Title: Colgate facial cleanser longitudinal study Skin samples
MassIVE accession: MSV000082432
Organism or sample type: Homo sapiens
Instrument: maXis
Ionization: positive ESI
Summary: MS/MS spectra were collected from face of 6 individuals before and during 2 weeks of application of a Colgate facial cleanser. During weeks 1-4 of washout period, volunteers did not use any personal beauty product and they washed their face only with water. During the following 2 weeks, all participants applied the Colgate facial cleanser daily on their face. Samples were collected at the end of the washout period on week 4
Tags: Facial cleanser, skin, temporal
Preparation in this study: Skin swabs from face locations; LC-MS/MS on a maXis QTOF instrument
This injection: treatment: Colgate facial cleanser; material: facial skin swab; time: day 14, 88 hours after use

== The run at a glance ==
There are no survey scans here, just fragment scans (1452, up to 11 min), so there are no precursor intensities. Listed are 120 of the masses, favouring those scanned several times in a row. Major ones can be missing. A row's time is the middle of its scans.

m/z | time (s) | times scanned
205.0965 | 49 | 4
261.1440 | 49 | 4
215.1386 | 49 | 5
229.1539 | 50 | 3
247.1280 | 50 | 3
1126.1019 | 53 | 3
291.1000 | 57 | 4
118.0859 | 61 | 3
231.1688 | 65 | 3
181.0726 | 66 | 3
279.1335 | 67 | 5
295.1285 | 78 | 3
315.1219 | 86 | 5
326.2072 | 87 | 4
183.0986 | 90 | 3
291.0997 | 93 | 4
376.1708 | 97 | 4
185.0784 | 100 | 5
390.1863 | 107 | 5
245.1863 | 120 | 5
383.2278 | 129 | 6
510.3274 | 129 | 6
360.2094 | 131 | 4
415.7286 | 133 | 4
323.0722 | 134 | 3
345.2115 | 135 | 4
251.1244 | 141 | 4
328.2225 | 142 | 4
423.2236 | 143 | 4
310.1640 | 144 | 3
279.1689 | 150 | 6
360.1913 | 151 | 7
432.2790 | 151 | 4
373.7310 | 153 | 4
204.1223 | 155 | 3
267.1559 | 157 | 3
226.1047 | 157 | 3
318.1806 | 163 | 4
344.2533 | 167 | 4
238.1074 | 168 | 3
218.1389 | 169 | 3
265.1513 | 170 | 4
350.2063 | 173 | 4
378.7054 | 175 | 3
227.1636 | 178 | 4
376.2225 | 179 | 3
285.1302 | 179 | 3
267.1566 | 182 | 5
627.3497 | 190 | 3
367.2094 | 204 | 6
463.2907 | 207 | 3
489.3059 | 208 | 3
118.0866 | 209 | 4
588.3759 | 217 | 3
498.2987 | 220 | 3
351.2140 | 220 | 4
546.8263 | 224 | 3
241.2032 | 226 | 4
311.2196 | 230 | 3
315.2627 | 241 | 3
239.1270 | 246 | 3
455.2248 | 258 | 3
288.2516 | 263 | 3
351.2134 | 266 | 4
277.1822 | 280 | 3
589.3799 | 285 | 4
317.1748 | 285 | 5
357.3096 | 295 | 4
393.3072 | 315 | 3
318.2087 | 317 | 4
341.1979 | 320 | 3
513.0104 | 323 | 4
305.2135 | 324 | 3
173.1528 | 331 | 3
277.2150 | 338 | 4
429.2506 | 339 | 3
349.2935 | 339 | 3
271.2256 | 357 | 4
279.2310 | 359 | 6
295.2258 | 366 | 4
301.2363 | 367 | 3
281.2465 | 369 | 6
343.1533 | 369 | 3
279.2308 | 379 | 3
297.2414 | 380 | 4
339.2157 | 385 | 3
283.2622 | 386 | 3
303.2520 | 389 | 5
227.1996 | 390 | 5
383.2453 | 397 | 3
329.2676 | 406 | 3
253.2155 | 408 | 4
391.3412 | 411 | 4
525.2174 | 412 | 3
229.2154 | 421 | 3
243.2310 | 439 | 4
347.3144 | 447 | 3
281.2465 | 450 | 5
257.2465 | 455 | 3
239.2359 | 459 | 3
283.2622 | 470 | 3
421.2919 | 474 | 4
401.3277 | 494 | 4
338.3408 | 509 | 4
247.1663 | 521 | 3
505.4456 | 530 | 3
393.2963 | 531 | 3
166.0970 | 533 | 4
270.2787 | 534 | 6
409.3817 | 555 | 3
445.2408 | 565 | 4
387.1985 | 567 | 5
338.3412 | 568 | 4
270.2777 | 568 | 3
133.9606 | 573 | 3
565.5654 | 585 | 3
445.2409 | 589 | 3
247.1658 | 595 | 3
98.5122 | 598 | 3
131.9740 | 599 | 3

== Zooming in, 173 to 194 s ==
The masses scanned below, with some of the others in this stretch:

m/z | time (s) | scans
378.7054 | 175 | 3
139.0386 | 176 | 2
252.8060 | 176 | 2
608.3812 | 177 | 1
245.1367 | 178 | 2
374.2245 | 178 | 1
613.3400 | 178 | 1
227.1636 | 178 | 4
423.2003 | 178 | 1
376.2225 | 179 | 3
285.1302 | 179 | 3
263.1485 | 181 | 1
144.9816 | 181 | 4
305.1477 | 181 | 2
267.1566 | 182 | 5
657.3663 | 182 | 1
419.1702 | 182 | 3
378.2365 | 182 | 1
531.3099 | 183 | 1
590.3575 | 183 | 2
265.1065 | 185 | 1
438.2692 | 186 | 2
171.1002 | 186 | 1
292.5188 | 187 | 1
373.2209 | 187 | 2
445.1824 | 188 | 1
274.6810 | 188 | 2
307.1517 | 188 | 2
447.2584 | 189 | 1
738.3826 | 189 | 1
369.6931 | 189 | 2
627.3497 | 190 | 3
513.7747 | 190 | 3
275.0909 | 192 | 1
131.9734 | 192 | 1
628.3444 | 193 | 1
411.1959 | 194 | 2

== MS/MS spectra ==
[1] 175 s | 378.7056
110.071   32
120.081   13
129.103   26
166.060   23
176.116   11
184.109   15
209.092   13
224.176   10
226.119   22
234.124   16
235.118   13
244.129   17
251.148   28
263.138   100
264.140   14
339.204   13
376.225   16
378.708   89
Small ions: 129.103 C6H13N2O+, 120.081 C8H10N+.

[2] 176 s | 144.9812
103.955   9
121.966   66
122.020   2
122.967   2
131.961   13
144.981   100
Reads as inorganic or metal-containing ion. Estimated probability 0.80.

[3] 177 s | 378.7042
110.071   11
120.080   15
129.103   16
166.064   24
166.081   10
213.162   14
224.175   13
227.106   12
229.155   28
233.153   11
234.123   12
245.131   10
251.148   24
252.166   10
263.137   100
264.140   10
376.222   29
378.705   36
Small ions: 120.080 C8H10N+. Often a marker: 120.080 (phenylalanine immonium); isomers are possible.

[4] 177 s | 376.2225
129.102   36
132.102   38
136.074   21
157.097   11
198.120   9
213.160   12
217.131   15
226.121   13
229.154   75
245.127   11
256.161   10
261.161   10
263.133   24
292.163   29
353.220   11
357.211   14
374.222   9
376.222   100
Best ion formula, uncertain: C20H30N3O4+. Estimated probability 0.61.
Peak formulas, by exact mass: m/z 376.222 C20H30N3O4+ precursor; m/z 292.163 C15H22N3O3+ loss of C5H8O; m/z 261.161 C15H21N2O2+; m/z 245.127 C14H17N2O2+; m/z 229.154 C11H21N2O3+; m/z 226.121 C15H16NO+; m/z 213.160 C11H21N2O2+; m/z 157.097 C7H13N2O2+; m/z 132.102 C6H14NO2+; m/z 129.102 C6H13N2O+
Candidates for C20H29N3O4 [M+H]+, with the chance of each: Phe-Pro-Ile, CCC(C)C(NC(=O)C1CCCN1C(=O)C(N)Cc1ccccc1)C(=O)O: 18%; CC(C)C(NC(=O)C1CCN(C(=O)C(N)Cc2ccccc2)CC1)C(=O)O: 11%; Pro-Phe-Ile, CCC(C)C(NC(=O)C(Cc1ccccc1)NC(=O)C1CCCN1)C(=O)O: 5%; none of these: 66%

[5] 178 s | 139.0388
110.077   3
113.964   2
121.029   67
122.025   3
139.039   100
Ion C7H7O3+, likely [M+H]+ of C7H6O3; structure open. Estimated probability 0.93.
Peak formulas, by exact mass: m/z 139.039 C7H7O3+ precursor; m/z 121.029 C7H5O2+ loss of H2O
Candidates for C7H6O3 [M+H]+, with the chance of each: Salicylic acid, O=C(O)c1ccccc1O: 37%; 3-(furan-2-yl)prop-2-enoic acid, O=C(O)C=Cc1ccco1: 4%; none of these: 59%

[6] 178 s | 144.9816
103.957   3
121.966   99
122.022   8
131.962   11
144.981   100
Reads as inorganic or metal-containing ion. Estimated probability 0.80.

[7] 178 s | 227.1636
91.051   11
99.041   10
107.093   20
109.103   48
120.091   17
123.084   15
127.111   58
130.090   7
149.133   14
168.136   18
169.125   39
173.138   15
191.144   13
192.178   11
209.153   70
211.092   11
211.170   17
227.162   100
Ion C13H23O3+, likely [M+H]+ of C13H22O3; structure open.

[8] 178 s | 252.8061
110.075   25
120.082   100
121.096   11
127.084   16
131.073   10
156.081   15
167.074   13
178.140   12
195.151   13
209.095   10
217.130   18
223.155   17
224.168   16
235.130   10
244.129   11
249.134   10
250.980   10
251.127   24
Unknown.

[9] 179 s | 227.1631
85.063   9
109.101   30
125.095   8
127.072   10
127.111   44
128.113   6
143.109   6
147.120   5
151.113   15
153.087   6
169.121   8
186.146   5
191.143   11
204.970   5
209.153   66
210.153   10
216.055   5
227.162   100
Ion C13H23O3+, likely [M+H]+ of C13H22O3; structure open. Estimated probability 0.92.
Peak formulas, by exact mass: m/z 227.162 C13H23O3+ precursor; m/z 209.153 C13H21O2+ loss of H2O; m/z 191.143 C13H19O+ loss of 2 H2O; m/z 169.121 C10H17O2+ loss of C3H6O; m/z 127.111 C8H15O+; m/z 125.095 C8H13O+; m/z 109.101 C8H13+; m/z 85.063 C5H9O+

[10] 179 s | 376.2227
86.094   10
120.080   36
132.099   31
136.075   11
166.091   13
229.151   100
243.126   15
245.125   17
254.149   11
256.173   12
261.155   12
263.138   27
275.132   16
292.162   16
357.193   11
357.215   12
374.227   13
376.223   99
Best ion formula, uncertain: C17H34N3O4S+. This scan alone may not settle the call.

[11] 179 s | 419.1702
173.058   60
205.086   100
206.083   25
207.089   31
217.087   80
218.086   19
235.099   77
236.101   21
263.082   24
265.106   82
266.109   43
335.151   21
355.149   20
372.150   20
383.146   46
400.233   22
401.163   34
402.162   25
[M+H]+ of C22H26O8; a weak lead is syringaresinol, COc1cc(C2OCC3C(c4cc(OC)c(O)c(OC)c4)OCC23)cc(OC)c1O or something close to it. Some main peaks are unassigned, so the spectrum may be mixed.

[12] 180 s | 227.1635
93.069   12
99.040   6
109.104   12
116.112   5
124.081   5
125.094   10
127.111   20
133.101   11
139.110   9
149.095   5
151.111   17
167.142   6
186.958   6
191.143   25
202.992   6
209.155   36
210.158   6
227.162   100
Ion C13H23O3+, likely [M+H]+ of C13H22O3; structure open. Estimated probability 0.82.
Peak formulas, by exact mass: m/z 227.162 C13H23O3+ precursor; m/z 209.155 C13H21O2+ loss of H2O; m/z 191.143 C13H19O+ loss of 2 H2O; m/z 167.142 C11H19O+ loss of C2H4O2; m/z 151.111 C10H15O+ loss of C3H8O2; m/z 149.095 C10H13O+; m/z 133.101 C10H13+; m/z 127.111 C8H15O+; m/z 93.069 C7H9+

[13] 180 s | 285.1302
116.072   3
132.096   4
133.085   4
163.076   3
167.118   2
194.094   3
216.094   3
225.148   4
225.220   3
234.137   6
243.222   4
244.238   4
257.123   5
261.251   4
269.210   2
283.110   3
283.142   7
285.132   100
Ion formula C12H22NaO6+; adduct and structure open. Another ion of the same compound would help confirm this.

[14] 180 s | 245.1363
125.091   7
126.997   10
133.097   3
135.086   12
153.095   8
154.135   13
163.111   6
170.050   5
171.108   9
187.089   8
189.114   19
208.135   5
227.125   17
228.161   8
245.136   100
Ion formula C12H21O5+; adduct and structure open. This scan alone may not settle the call.

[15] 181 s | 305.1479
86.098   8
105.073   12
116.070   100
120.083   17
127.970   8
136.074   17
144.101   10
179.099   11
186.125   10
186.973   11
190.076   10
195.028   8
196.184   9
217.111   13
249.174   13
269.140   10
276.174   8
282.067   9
Small ions: 116.070 C5H10NO2+, 86.098 C5H12N+. Formula candidates: C16H21N2O4+ 0.15.

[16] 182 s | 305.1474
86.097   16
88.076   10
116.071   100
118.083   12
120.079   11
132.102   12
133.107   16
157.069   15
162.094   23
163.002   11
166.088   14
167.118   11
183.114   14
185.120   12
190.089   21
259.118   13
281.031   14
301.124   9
Best ion formula, uncertain: C16H21N2O4+. Estimated probability 0.63. Likely class: Carboxylic acids and derivatives.
Peak formulas, by exact mass: m/z 167.118 C9H15N2O+; m/z 132.102 C6H14NO2+; m/z 120.079 C8H10N+; m/z 116.071 C5H10NO2+; m/z 88.076 C4H10NO+; m/z 86.097 C5H12N+
Candidates for C16H20N2O4 [M+H]+, with the chance of each: CC(=O)NC(Cc1ccccc1)C(=O)N1CCCC1C(=O)O: 14%; C=CCC(NC(=O)C(Cc1ccccc1)NC(C)=O)C(=O)O: 7%; COC(=O)C=CCNC(=O)C(Cc1ccccc1)NC(C)=O: 7%; none of these: 72%

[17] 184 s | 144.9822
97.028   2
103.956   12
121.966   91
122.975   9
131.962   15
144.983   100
Best ion formula, uncertain: C5H2N2NaS+. This scan alone may not settle the call. Some main peaks are unassigned, so the spectrum may be mixed.

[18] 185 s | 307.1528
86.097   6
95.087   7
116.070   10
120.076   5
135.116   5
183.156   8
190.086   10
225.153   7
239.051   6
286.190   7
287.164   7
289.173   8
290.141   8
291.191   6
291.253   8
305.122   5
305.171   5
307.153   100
Small ions: 135.116 C10H15+, 116.070 C5H10NO2+, 95.087 C7H11+, 86.097 C5H12N+. Often a marker: 86.097 (leucine or isoleucine immonium); isomers are possible.

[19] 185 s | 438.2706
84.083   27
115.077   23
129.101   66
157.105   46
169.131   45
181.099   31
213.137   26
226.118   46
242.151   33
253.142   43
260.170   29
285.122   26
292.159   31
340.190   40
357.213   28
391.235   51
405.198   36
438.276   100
No confident match or formula.

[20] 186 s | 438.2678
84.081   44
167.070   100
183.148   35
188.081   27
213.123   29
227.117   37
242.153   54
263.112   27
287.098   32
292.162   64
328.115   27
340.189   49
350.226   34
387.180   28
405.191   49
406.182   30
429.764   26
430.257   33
Small ions: 84.081 C5H10N+. Often a marker: 84.081 (lysine or pipecolate immonium); isomers are possible.

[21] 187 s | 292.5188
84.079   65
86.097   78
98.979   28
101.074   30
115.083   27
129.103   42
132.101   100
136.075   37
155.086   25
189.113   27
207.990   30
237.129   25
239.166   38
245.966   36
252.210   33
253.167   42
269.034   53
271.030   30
Small ions: 86.097 C5H12N+, 84.079 C5H10N+. Often a marker: 86.097 (leucine or isoleucine immonium), 84.079 (lysine or pipecolate immonium); isomers are possible.

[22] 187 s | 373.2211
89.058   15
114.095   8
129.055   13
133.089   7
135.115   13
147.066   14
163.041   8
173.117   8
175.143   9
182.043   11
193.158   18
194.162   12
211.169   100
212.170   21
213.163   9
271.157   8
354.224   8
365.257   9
Ion C19H33O7+, likely [M+H]+ of C19H32O7; structure open. Estimated probability 0.84.
Peak formulas, by exact mass: m/z 213.163 C16H21+; m/z 211.169 C13H23O2+; m/z 193.158 C13H21O+; m/z 173.117 C9H17O3+; m/z 147.066 C6H11O4+; m/z 129.055 C6H9O3+

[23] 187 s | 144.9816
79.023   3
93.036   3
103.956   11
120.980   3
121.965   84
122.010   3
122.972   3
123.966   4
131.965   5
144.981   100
Reads as inorganic or metal-containing ion. Estimated probability 0.80.

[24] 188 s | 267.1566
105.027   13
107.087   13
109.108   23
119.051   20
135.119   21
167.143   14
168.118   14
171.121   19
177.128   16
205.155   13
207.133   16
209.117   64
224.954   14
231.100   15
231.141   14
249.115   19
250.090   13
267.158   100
Ion formula C15H23O4+; adduct and structure open. This scan alone may not settle the call. Some main peaks are unassigned, so the spectrum may be mixed.

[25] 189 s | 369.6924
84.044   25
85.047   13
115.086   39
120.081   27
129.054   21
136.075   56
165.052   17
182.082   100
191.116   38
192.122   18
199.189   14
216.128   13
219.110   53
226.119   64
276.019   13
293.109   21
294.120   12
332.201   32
Small ions: 120.081 C8H10N+, 115.086 C5H11N2O+. Often a marker: 120.081 (phenylalanine immonium); isomers are possible.

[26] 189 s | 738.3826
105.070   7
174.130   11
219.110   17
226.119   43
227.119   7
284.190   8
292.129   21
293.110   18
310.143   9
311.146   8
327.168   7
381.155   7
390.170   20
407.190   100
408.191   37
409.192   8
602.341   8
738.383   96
Best ion formula, uncertain: C37H52N7O9+. Estimated probability 0.58.
Peak formulas, by exact mass: m/z 738.383 C37H52N7O9+ precursor; m/z 293.110 C9H17N4O7+; m/z 284.190 C9H26N5O5+; m/z 227.119 C14H15N2O+; m/z 226.119 C10H16N3O3+; m/z 105.070 C8H9+
Candidates for C37H51N7O9 [M+H]+, with the chance of each: CC(C)CC(NC(=O)C(C)NC(=O)C(N)Cc1ccccc1)C(=O)N1CCCC1C(=O)NC(CCC(N)=O)C(=O)NC(Cc1ccc(O)cc1)C(=O)O: 20%; none of these: 80%

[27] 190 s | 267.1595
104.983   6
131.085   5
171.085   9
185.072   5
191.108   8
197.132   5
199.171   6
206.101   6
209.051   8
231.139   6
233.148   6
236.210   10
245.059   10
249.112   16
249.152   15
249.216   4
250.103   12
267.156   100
Mass differences fit 2 H2O to 231.139. Small ions: 131.085 C10H11+.

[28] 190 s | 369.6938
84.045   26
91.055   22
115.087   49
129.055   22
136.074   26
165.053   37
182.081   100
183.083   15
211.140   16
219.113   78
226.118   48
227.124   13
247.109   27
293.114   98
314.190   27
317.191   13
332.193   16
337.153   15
Small ions: 115.087 C5H11N2O+, 91.055 C7H7+, 84.045 C4H6NO+. Often a marker: 91.055 (benzyl or tropylium), 84.045 (glutamate or glutamine fragment); isomers are possible.

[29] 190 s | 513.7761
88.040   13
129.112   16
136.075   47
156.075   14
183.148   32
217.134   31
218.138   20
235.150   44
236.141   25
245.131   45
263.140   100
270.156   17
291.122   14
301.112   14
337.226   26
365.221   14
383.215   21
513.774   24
Small ions: 129.112 C5H13N4+, 88.040 C3H6NO2+.

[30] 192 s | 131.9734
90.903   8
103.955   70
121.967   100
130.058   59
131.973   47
Reads as inorganic or metal-containing ion. This scan alone may not settle the call. Estimated probability 0.68.

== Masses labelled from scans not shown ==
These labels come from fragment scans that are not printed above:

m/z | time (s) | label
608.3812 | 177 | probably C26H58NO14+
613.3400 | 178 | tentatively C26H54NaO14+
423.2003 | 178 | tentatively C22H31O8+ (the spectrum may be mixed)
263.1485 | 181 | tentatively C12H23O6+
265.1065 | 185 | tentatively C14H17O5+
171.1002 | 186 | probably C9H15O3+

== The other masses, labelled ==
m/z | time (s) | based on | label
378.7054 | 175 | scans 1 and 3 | unknown
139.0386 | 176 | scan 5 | probably C7H6O3 [M+H]+
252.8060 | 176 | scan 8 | unknown
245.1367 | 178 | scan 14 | probably C12H21O5+
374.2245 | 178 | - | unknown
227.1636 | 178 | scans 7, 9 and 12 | probably C13H22O3 [M+H]+
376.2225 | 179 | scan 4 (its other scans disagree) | tentatively C20H30N3O4+
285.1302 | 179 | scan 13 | probably C12H22NaO6+
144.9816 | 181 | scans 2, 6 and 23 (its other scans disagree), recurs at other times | probably an inorganic or metal-containing ion (perhaps background, or a peak's tail)
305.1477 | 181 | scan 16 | tentatively C16H21N2O4+
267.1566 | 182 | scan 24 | probably C15H23O4+ (the spectrum may be mixed)
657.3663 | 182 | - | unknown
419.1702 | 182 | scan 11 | tentatively syringaresinol or an isomer, C22H26O8 [M+H]+ (the spectrum may be mixed)
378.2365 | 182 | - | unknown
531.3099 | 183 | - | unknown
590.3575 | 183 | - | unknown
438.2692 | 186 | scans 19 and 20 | unknown
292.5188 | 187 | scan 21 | unknown
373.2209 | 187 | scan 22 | probably C19H32O7 [M+H]+
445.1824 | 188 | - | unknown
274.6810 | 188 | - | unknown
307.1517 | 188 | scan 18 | unknown
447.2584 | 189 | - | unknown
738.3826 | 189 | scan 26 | tentatively C37H52N7O9+
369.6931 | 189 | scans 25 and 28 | unknown
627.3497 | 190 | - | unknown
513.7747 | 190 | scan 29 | unknown
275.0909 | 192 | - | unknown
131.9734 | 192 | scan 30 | probably an inorganic or metal-containing ion
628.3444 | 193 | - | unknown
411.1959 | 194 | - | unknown